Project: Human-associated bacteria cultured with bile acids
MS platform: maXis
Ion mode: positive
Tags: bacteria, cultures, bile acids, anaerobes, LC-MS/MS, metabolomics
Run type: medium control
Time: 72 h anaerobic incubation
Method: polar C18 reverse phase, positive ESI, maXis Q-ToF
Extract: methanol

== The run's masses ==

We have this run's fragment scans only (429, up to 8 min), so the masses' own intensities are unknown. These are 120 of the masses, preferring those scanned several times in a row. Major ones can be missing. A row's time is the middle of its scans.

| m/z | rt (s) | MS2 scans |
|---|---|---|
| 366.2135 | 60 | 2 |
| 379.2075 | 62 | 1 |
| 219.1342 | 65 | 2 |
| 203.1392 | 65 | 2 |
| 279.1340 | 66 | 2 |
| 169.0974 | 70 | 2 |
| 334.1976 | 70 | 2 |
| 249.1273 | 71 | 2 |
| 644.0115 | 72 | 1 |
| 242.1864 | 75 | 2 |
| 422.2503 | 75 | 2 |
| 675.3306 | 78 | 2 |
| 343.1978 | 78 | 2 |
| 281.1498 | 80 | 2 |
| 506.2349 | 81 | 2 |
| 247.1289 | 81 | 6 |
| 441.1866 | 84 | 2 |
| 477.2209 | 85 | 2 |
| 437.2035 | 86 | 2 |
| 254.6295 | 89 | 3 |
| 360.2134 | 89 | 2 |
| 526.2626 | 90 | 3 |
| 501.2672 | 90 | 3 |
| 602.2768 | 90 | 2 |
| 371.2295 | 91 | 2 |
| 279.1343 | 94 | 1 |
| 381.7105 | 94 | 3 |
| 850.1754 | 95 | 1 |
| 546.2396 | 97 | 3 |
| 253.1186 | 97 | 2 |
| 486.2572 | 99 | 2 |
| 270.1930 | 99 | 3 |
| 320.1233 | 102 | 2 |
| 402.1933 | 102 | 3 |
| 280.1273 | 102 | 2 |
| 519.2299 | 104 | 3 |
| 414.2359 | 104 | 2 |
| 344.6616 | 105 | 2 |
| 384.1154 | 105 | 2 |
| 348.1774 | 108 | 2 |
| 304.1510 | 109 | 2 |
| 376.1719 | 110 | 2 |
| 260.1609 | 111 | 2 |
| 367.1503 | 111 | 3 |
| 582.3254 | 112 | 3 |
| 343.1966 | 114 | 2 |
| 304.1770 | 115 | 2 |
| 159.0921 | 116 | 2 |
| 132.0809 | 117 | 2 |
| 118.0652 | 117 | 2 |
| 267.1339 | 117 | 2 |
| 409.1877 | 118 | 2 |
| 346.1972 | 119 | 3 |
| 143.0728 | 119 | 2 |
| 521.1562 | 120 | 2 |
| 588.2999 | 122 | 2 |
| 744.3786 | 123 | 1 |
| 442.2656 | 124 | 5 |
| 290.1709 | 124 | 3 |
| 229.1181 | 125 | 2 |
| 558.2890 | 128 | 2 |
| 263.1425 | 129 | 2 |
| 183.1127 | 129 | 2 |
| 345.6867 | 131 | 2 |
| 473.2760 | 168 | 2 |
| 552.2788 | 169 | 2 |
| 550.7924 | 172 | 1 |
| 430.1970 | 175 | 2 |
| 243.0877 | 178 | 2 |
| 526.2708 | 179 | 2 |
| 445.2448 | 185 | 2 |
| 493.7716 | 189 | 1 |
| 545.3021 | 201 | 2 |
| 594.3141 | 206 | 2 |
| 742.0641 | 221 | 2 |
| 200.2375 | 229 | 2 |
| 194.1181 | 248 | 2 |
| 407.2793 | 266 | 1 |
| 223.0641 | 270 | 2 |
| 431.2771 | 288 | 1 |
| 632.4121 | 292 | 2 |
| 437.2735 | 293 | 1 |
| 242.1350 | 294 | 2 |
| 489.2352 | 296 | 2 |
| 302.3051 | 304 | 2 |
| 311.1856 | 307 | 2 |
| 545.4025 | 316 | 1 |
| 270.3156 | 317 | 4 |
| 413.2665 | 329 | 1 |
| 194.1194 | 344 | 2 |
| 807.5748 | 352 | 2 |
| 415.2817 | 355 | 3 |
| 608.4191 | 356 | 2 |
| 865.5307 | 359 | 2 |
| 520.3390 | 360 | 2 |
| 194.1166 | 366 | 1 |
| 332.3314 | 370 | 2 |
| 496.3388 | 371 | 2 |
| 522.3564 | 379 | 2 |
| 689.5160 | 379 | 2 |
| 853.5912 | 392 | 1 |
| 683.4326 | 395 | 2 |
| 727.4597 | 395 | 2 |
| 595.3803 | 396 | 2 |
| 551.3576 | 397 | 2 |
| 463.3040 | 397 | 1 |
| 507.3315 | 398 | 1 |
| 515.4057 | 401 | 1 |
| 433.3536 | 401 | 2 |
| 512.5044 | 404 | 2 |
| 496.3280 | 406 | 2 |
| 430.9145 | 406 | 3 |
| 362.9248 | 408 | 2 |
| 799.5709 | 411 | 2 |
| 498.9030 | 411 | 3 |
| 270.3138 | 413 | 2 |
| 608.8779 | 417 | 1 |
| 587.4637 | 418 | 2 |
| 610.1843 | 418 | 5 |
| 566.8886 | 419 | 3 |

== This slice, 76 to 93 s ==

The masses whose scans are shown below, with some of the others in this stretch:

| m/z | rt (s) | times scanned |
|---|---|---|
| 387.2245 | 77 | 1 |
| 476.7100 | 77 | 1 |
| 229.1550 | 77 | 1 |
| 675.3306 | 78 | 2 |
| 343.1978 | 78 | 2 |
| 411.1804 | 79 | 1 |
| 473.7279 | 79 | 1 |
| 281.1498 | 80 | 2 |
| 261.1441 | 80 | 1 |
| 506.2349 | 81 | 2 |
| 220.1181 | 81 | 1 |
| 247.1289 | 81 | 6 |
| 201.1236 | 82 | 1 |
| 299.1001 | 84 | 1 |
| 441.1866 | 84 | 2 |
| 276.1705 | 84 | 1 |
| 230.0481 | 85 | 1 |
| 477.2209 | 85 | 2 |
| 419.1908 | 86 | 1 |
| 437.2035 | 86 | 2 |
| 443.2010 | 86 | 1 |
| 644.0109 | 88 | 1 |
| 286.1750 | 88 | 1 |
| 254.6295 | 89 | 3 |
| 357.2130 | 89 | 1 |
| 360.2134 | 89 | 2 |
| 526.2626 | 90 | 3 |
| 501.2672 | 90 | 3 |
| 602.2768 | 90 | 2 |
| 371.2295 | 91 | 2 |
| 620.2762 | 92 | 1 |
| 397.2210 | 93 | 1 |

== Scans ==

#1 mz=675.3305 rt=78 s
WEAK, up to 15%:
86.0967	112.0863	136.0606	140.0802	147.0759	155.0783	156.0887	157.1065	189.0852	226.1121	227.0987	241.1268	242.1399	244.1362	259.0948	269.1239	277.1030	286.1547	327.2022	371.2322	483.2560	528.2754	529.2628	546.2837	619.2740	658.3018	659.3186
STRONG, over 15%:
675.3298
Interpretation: Best ion formula, uncertain: C27H47N8O12+.
Ranked candidates for C27H46N8O12 [M+H]+: CC(=O)NC(CO)C(=O)NC(CCCN=C(N)N)C(=O)NC(CC(C)C)C(=O)NC(CCC(=O)O)C(=O)NC(CCC(=O)O)C(=O)O (10%); CC(C)CC(NC(=O)C(CCC(=O)O)NC(=O)C(N)CCCN=C(N)N)C(=O)NC(CCC(=O)O)C(=O)NC(CCC(=O)O)C(=O)O (4%); CC(C)CC(NC(=O)C(CCCNC(=N)N)NC(=O)C(CCC(=O)O)NC(=O)CCC(N)C(=O)O)C(=O)NC(CCC(=O)O)C(=O)O (in silico) (4%); something else (82%)
Peak formulas, by exact mass: m/z 86.0967 C5H12N+; m/z 112.0863 C5H10N3+; m/z 136.0606 C4H10NO4+; m/z 147.0759 C5H11N2O3+; m/z 156.0887 C5H10N5O+; m/z 259.0948 C11H11N6O2+; m/z 286.1547 C16H20N3O2+; m/z 658.3018 C27H44N7O12+; m/z 675.3298 precursor

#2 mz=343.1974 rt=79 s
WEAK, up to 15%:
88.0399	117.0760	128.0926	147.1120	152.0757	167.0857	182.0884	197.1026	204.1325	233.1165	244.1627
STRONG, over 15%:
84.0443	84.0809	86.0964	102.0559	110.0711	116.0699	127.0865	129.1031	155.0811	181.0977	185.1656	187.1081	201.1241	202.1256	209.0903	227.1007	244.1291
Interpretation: C15H27N4O5+; most likely C15H26N4O5 as [M+H]+. No structure assigned.
Peak formulas, by exact mass: m/z 84.0443 C4H6NO+; m/z 84.0809 C5H10N+; m/z 86.0964 C5H12N+; m/z 88.0399 C3H6NO2+; m/z 102.0559 C4H8NO2+; m/z 110.0711 C5H8N3+; m/z 116.0699 C5H10NO2+; m/z 127.0865 C6H11N2O+; m/z 129.1031 C6H13N2O+; m/z 147.1120 C6H15N2O2+; m/z 155.0811 C7H11N2O2+; m/z 167.0857 C13H11+; m/z 181.0977 C9H13N2O2+; m/z 185.1656 C10H21N2O+; m/z 187.1081 C8H15N2O3+; m/z 197.1026 C8H13N4O2+; m/z 201.1241 C9H17N2O3+; m/z 244.1291 C10H18N3O4+

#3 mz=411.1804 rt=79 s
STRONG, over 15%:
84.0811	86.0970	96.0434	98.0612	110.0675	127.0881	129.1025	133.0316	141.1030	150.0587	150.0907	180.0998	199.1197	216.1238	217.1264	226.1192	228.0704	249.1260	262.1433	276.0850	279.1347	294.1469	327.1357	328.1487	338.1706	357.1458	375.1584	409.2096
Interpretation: C16H31N2O8S+; most likely C16H30N2O8S as [M+H]+. No structure assigned. This scan alone may not settle the call.
Ranked candidates for C16H30N2O8S [M+H]+: CSCCC(NC(=O)C(NCC(=O)C(O)C(O)C(O)CO)C(C)C)C(=O)O (in silico) (7%); CSCCC(NC(=O)C(NCC1(O)OCC(O)C(O)C1O)C(C)C)C(=O)O (in silico) (3%); something else (90%)
Peak formulas, by exact mass: m/z 84.0811 C5H10N+; m/z 86.0970 C5H12N+; m/z 96.0434 C5H6NO+; m/z 129.1025 C6H13N2O+; m/z 133.0316 C5H9O2S+; m/z 141.1030 C7H13N2O+; m/z 150.0587 C5H12NO2S+; m/z 150.0907 C9H12NO+; m/z 216.1238 C10H18NO4+; m/z 226.1192 C12H18O4+•; m/z 228.0704 C6H14NO8+; m/z 249.1260 C10H21N2O3S+; m/z 262.1433 C15H20NO3+; m/z 276.0850 C11H16O8+•; m/z 279.1347 C14H19N2O4+; m/z 327.1357 C15H23N2O4S+; m/z 375.1584 C16H27N2O6S+

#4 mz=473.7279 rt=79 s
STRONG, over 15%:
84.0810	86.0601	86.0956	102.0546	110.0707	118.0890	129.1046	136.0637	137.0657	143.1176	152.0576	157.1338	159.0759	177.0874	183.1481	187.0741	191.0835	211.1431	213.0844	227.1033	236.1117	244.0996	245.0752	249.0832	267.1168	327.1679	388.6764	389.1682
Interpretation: Small ions: 159.0759 C6H11N2O3+, 157.1338 C8H17N2O+, 110.0707 C5H8N3+, 102.0546 C4H8NO2+, 86.0956 C5H12N+, 86.0601 C4H8NO+, 84.0810 C5H10N+. Often a marker: 110.0707 (histidine immonium), 86.0956 (leucine or isoleucine immonium), 84.0810 (lysine or pipecolate immonium); isomers are possible. No confident formula. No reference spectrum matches.

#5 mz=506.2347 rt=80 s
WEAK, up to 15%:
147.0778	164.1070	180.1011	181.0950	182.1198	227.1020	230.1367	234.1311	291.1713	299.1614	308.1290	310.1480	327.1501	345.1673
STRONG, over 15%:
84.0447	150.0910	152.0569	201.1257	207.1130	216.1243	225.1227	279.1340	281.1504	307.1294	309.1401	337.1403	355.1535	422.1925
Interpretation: C21H36N3O11+; most likely C21H35N3O11 as [M+H]+. No structure assigned.
Ranked candidates for C21H35N3O11 [M+H]+: CC(C)C(NCC(=O)C(O)C(O)C(O)CO)C(=O)NC(CCC(=O)O)C(=O)N1CCCC1C(=O)O (in silico) (13%); something else (87%)
Peak formulas, by exact mass: m/z 84.0447 C4H6NO+; m/z 150.0910 C9H12NO+; m/z 164.1070 C10H14NO+; m/z 180.1011 C10H14NO2+; m/z 201.1257 C12H15N3+•; m/z 207.1130 C11H15N2O2+; m/z 216.1243 C10H18NO4+; m/z 225.1227 C11H17N2O3+; m/z 227.1020 C10H15N2O4+; m/z 279.1340 C14H19N2O4+; m/z 281.1504 C14H21N2O4+; m/z 291.1713 C16H23N2O3+; m/z 299.1614 C14H23N2O5+; m/z 310.1480 C12H24NO8+; m/z 345.1673 C15H25N2O7+; m/z 355.1535 C19H21N3O4+•; m/z 422.1925 C20H28N3O7+

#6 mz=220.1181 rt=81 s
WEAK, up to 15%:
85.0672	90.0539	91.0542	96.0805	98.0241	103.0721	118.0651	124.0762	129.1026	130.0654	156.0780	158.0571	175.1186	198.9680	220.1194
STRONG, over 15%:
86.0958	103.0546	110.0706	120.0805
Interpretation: Likely pantothenic acid, CC(C)(CO)C(O)C(=O)NCCC(=O)O (C9H17NO5, [M+H]+). This scan alone may not settle the call.
Ranked candidates for C9H17NO5 [M+H]+: pantothenic acid, CC(C)(CO)C(O)C(=O)NCCC(=O)O (72%); something else (28%)
Peak formulas, by exact mass: m/z 86.0958 C5H12N+; m/z 91.0542 C7H7+; m/z 96.0805 C6H10N+; m/z 98.0241 C4H4NO2+; m/z 103.0546 C8H7+; m/z 118.0651 C8H8N+; m/z 120.0805 C8H10N+; m/z 124.0762 C7H10NO+; m/z 130.0654 C9H8N+; m/z 220.1194 precursor

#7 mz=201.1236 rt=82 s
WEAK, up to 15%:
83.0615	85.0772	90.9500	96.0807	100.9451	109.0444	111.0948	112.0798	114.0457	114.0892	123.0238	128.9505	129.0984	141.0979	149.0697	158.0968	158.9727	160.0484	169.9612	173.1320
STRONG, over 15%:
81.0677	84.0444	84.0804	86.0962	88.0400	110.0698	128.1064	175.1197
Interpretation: Best ion formula, uncertain: C9H17N2O3+. Possibly formed in the source.
Peak formulas, by exact mass: m/z 84.0444 C4H6NO+; m/z 84.0804 C5H10N+; m/z 86.0962 C5H12N+; m/z 88.0400 C3H6NO2+; m/z 96.0807 C6H10N+; m/z 114.0457 C9H6+•; m/z 128.1064 C7H14NO+

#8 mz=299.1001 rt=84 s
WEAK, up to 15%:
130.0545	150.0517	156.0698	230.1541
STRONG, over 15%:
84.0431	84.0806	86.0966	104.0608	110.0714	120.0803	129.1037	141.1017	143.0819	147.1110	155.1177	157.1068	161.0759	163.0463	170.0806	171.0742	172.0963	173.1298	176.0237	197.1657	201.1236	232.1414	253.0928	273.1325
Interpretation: Mass differences fit H3PO4 to 201.1236. Small ions: 120.0803 C8H10N+, 86.0966 C5H12N+, 84.0806 C5H10N+. Often a marker: 120.0803 (phenylalanine immonium), 86.0966 (leucine or isoleucine immonium), 84.0806 (lysine or pipecolate immonium); isomers are possible. No confident formula. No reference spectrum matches.

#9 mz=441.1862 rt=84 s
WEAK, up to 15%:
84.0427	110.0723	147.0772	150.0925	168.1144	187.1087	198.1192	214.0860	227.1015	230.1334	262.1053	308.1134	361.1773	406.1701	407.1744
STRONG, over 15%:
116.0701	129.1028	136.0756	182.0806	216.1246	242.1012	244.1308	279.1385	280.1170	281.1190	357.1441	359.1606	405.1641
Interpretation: Best ion formula, uncertain: C20H29N2O9+.
Ranked candidates for C20H28N2O9 [M+H]+: O=C(CNC(Cc1ccc(O)cc1)C(=O)N1CCCC1C(=O)O)C(O)C(O)C(O)CO (in silico) (8%); O=C(O)C1CCCN1C(=O)C(Cc1ccc(O)cc1)NCC1(O)OC(CO)C(O)C1O (in silico) (5%); something else (87%)
Peak formulas, by exact mass: m/z 116.0701 C5H10NO2+; m/z 129.1028 C6H13N2O+; m/z 136.0756 C8H10NO+; m/z 147.0772 C5H11N2O3+; m/z 182.0806 C9H12NO3+; m/z 187.1087 C8H15N2O3+; m/z 214.0860 C13H12NO2+; m/z 216.1246 C13H16N2O+•; m/z 227.1015 C10H15N2O4+; m/z 242.1012 C11H16NO5+; m/z 279.1385 C19H19O2+; m/z 280.1170 C14H18NO5+; m/z 308.1134 C15H18NO6+; m/z 357.1441 C19H21N2O5+; m/z 359.1606 C19H23N2O5+; m/z 361.1773 C19H25N2O5+; m/z 405.1641 C20H25N2O7+

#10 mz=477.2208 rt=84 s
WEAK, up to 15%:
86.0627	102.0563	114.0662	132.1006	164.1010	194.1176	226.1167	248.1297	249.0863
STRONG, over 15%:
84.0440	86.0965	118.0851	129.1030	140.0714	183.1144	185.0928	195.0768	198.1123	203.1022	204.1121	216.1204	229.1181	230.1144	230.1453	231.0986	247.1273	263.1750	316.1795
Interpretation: C19H33N4O10+; most likely C19H32N4O10 as [M+H]+. No structure assigned. This scan alone may not settle the call.
Peak formulas, by exact mass: m/z 84.0440 C4H6NO+; m/z 86.0965 C5H12N+; m/z 114.0662 C4H8N3O+; m/z 129.1030 C6H13N2O+; m/z 140.0714 C7H10NO2+; m/z 185.0928 C8H13N2O3+; m/z 194.1176 C11H16NO2+; m/z 195.0768 C9H11N2O3+; m/z 198.1123 C10H16NO3+; m/z 203.1022 C8H15N2O4+; m/z 204.1121 C11H14N3O+; m/z 229.1181 C10H17N2O4+; m/z 230.1144 C9H16N3O4+; m/z 231.0986 C9H15N2O5+; m/z 247.1273 C10H19N2O5+; m/z 248.1297 C17H16N2+•; m/z 249.0863 C12H13N2O4+; m/z 263.1750 C15H23N2O2+; m/z 316.1795 C18H24N2O3+•

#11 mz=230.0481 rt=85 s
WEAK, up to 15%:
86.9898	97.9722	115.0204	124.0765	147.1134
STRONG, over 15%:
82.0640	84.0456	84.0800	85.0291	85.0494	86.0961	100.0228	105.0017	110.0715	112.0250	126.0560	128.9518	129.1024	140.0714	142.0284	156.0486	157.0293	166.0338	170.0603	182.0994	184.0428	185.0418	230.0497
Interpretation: Composition C9H12NO4S+; not identified further. This scan alone may not settle the call.

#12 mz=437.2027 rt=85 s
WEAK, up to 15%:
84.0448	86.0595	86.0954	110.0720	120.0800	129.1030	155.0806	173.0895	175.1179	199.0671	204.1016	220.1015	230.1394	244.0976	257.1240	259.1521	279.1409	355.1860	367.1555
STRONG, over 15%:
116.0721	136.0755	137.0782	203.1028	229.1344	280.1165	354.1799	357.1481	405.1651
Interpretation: Best ion formula, uncertain: C20H29N4O7+.
Peak formulas, by exact mass: m/z 84.0448 C4H6NO+; m/z 86.0595 C4H8NO+; m/z 86.0954 C5H12N+; m/z 110.0720 C5H8N3+; m/z 120.0800 C8H10N+; m/z 129.1030 C6H13N2O+; m/z 136.0755 C8H10NO+; m/z 155.0806 C7H11N2O2+; m/z 175.1179 C6H15N4O2+; m/z 203.1028 C8H15N2O4+; m/z 204.1016 C12H14NO2+; m/z 229.1344 C14H17N2O+; m/z 244.0976 C14H14NO3+; m/z 257.1240 C10H17N4O4+; m/z 355.1860 C17H27N2O6+

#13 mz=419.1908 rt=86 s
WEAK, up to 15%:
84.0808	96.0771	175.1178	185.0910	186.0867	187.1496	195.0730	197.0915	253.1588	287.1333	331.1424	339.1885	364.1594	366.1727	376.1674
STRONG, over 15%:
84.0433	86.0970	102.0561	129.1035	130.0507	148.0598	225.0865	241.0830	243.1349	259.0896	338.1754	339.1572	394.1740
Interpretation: Small ions: 130.0507 C5H8NO3+, 86.0970 C5H12N+, 84.0808 C5H10N+. Often a marker: 86.0970 (leucine or isoleucine immonium); isomers are possible. No confident formula. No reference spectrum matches.

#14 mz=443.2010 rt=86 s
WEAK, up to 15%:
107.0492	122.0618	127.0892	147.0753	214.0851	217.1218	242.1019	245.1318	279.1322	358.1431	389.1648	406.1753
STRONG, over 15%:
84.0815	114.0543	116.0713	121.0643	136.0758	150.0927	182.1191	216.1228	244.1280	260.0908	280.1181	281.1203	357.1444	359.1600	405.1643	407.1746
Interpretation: C20H31N2O9+; most likely C20H30N2O9 as [M+H]+. No structure assigned.
Ranked candidates for C20H30N2O9 [M+H]+: CC(C)C(NC(=O)C(Cc1ccc(O)cc1)NCC(=O)C(O)C(O)C(O)CO)C(=O)O (in silico) (6%); CC(C)C(NC(=O)C(Cc1ccc(O)cc1)NCC1(O)OC(CO)C(O)C1O)C(=O)O (in silico) (5%); something else (89%)
Peak formulas, by exact mass: m/z 84.0815 C5H10N+; m/z 107.0492 C7H7O+; m/z 114.0543 C5H8NO2+; m/z 116.0713 C5H10NO2+; m/z 121.0643 C8H9O+; m/z 136.0758 C8H10NO+; m/z 214.0851 C13H12NO2+; m/z 216.1228 C10H18NO4+; m/z 217.1218 C14H17O2+; m/z 242.1019 C11H16NO5+; m/z 279.1322 C14H19N2O4+; m/z 280.1181 C14H18NO5+; m/z 357.1444 C19H21N2O5+; m/z 359.1600 C19H23N2O5+; m/z 406.1753 C20H26N2O7+•

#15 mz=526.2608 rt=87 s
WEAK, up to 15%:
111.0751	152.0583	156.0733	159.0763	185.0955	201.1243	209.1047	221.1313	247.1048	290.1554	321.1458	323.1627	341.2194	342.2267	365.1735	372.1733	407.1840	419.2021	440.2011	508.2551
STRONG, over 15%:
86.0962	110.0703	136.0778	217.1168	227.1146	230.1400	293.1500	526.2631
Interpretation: C22H36N7O8+; most likely C22H35N7O8 as [M+H]+. No structure assigned. Likely class: Polypeptides. This scan alone may not settle the call.
Ranked candidates for C22H35N7O8 [M+H]+: CCC(C)C(NC(=O)CNC(=O)C(N)CCC(=O)O)C(=O)NC(Cc1cnc[nH]1)C(=O)NC(C)C(=O)O (in silico) (11%); CC(C)CC(NC(=O)CNC(=O)C(N)CCC(=O)O)C(=O)NC(Cc1cnc[nH]1)C(=O)NC(C)C(=O)O (6%); something else (83%)
Peak formulas, by exact mass: m/z 86.0962 C5H12N+; m/z 110.0703 C5H8N3+; m/z 152.0583 C7H8N2O2+•; m/z 159.0763 C6H11N2O3+; m/z 185.0955 C13H13O+; m/z 201.1243 C9H17N2O3+; m/z 209.1047 C11H15NO3+•; m/z 221.1313 C17H17+; m/z 227.1146 C9H15N4O3+; m/z 293.1500 C15H21N2O4+; m/z 321.1458 C16H21N2O5+; m/z 341.2194 C16H29N4O4+; m/z 407.1840 C21H23N6O3+; m/z 419.2021 C19H27N6O5+; m/z 440.2011 C20H30N3O8+; m/z 526.2631 precursor

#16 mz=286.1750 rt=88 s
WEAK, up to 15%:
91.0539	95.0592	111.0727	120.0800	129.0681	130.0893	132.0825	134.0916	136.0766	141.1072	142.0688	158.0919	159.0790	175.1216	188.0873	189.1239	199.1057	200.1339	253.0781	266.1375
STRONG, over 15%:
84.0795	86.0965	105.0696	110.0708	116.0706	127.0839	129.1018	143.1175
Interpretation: Best ion formula, uncertain: C13H24N3O4+. Likely class: Carboxylic acids and derivatives.
Ranked candidates for C13H23N3O4 [M+H]+: CC(C)CC(N)C(=O)NCC(=O)N1CCCC1C(=O)O (21%); Gly-Leu-Pro, CC(C)CC(NC(=O)CN)C(=O)N1CCCC1C(=O)O (8%); Ile-Gly-Pro, CCC(C)C(N)C(=O)NCC(=O)N1CCCC1C(=O)O (6%); Gly-Ile-Pro, CCC(C)C(NC(=O)CN)C(=O)N1CCCC1C(=O)O (4%); Val-Ala-Pro, CC(NC(=O)C(N)C(C)C)C(=O)N1CCCC1C(=O)O (3%); something else (58%)
Peak formulas, by exact mass: m/z 86.0965 C5H12N+; m/z 91.0539 C7H7+; m/z 105.0696 C8H9+; m/z 110.0708 C5H8N3+; m/z 116.0706 C5H10NO2+; m/z 120.0800 C8H10N+; m/z 129.1018 C6H13N2O+; m/z 134.0916 C4H12N3O2+; m/z 136.0766 C8H10NO+; m/z 143.1175 C7H15N2O+; m/z 158.0919 C6H12N3O2+; m/z 189.1239 C8H17N2O3+

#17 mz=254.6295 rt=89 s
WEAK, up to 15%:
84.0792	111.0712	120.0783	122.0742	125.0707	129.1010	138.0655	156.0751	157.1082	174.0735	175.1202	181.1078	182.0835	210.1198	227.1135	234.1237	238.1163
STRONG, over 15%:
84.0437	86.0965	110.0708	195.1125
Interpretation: No confident formula. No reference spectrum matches.

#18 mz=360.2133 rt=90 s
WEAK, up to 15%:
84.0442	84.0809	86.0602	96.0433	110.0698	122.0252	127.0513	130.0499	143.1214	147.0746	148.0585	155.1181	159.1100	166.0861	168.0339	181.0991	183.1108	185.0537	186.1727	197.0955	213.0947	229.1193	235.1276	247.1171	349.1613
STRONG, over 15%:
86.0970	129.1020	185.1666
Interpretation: C16H30N3O6+; most likely C16H29N3O6 as [M+H]+. No structure assigned.
Ranked candidates for C16H29N3O6 [M+H]+: Leu-Val-Glu, CC(C)CC(N)C(=O)NC(C(=O)NC(CCC(=O)O)C(=O)O)C(C)C (18%); Ile-Val-Glu, CCC(C)C(N)C(=O)NC(C(=O)NC(CCC(=O)O)C(=O)O)C(C)C (12%); Val-Ile-Glu, CCC(C)C(NC(=O)C(N)C(C)C)C(=O)NC(CCC(=O)O)C(=O)O (10%); CC(=O)NC(CO)C(=O)NC(CC(C)C)C(=O)NC(C(=O)O)C(C)C (6%); something else (54%)
Peak formulas, by exact mass: m/z 84.0442 C4H6NO+; m/z 84.0809 C5H10N+; m/z 86.0602 C4H8NO+; m/z 86.0970 C5H12N+; m/z 129.1020 C6H13N2O+; m/z 130.0499 C5H8NO3+; m/z 155.1181 C8H15N2O+; m/z 166.0861 C9H12NO2+; m/z 197.0955 C14H13O+; m/z 229.1193 C10H17N2O4+; m/z 235.1276 C9H19N2O5+; m/z 247.1171 C11H19O6+

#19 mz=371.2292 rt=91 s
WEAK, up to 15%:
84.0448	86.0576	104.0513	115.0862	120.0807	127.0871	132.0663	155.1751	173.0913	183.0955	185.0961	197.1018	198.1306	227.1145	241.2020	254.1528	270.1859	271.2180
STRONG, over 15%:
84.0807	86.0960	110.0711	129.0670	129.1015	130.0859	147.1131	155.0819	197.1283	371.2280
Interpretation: Best ion formula, uncertain: C17H31N4O5+.
Peak formulas, by exact mass: m/z 84.0448 C4H6NO+; m/z 84.0807 C5H10N+; m/z 86.0960 C5H12N+; m/z 110.0711 C5H8N3+; m/z 115.0862 C5H11N2O+; m/z 120.0807 C8H10N+; m/z 127.0871 C6H11N2O+; m/z 129.1015 C6H13N2O+; m/z 130.0859 C6H12NO2+; m/z 132.0663 C5H10NO3+; m/z 147.1131 C6H15N2O2+; m/z 155.0819 C7H11N2O2+; m/z 173.0913 C7H13N2O3+; m/z 185.0961 C13H13O+; m/z 197.1283 C10H17N2O2+; m/z 227.1145 C9H15N4O3+; m/z 241.2020 C12H25N4O+; m/z 254.1528 C15H18N4+•; m/z 371.2280 precursor

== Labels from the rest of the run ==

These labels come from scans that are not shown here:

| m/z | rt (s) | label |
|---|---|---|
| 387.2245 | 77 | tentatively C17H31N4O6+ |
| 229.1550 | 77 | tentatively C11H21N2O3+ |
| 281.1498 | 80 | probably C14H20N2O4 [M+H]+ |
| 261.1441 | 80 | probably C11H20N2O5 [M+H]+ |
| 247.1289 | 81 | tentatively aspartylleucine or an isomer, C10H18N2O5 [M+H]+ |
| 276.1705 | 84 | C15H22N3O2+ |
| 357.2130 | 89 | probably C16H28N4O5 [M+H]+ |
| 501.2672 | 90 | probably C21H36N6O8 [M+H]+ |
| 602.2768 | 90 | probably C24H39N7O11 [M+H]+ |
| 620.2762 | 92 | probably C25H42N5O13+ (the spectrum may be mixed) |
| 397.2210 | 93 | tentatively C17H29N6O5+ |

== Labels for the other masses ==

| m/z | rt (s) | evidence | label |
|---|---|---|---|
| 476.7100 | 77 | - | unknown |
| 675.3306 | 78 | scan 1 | tentatively C27H47N8O12+ |
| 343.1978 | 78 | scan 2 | probably C15H26N4O5 [M+H]+ |
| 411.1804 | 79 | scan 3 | probably C16H30N2O8S [M+H]+ |
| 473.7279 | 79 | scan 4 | unknown |
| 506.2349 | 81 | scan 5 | probably C21H35N3O11 [M+H]+ |
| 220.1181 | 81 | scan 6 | likely pantothenic acid, C9H17NO5 [M+H]+ |
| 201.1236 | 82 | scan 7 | tentatively C9H17N2O3+ |
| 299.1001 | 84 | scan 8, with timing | probably [M+K]+ of the molecule that gives 261.1441 (C11H20N2O5) |
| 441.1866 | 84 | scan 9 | tentatively C20H29N2O9+ |
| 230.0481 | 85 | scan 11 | probably C9H12NO4S+ |
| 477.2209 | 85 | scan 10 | probably C19H32N4O10 [M+H]+ |
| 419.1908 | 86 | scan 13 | unknown |
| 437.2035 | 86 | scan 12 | tentatively C20H29N4O7+ |
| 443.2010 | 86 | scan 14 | probably C20H30N2O9 [M+H]+ |
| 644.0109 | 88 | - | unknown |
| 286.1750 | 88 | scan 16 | tentatively C13H24N3O4+ |
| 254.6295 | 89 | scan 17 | unknown |
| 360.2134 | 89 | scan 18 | probably C16H29N3O6 [M+H]+ |
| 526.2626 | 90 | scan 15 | probably C22H35N7O8 [M+H]+ |
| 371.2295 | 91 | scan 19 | tentatively C17H31N4O5+ |

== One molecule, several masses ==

- At 80 s, 2 masses probably come from one molecule, C11H20N2O5: 261.1441 [M+H]+ and 299.1001 [M+K]+.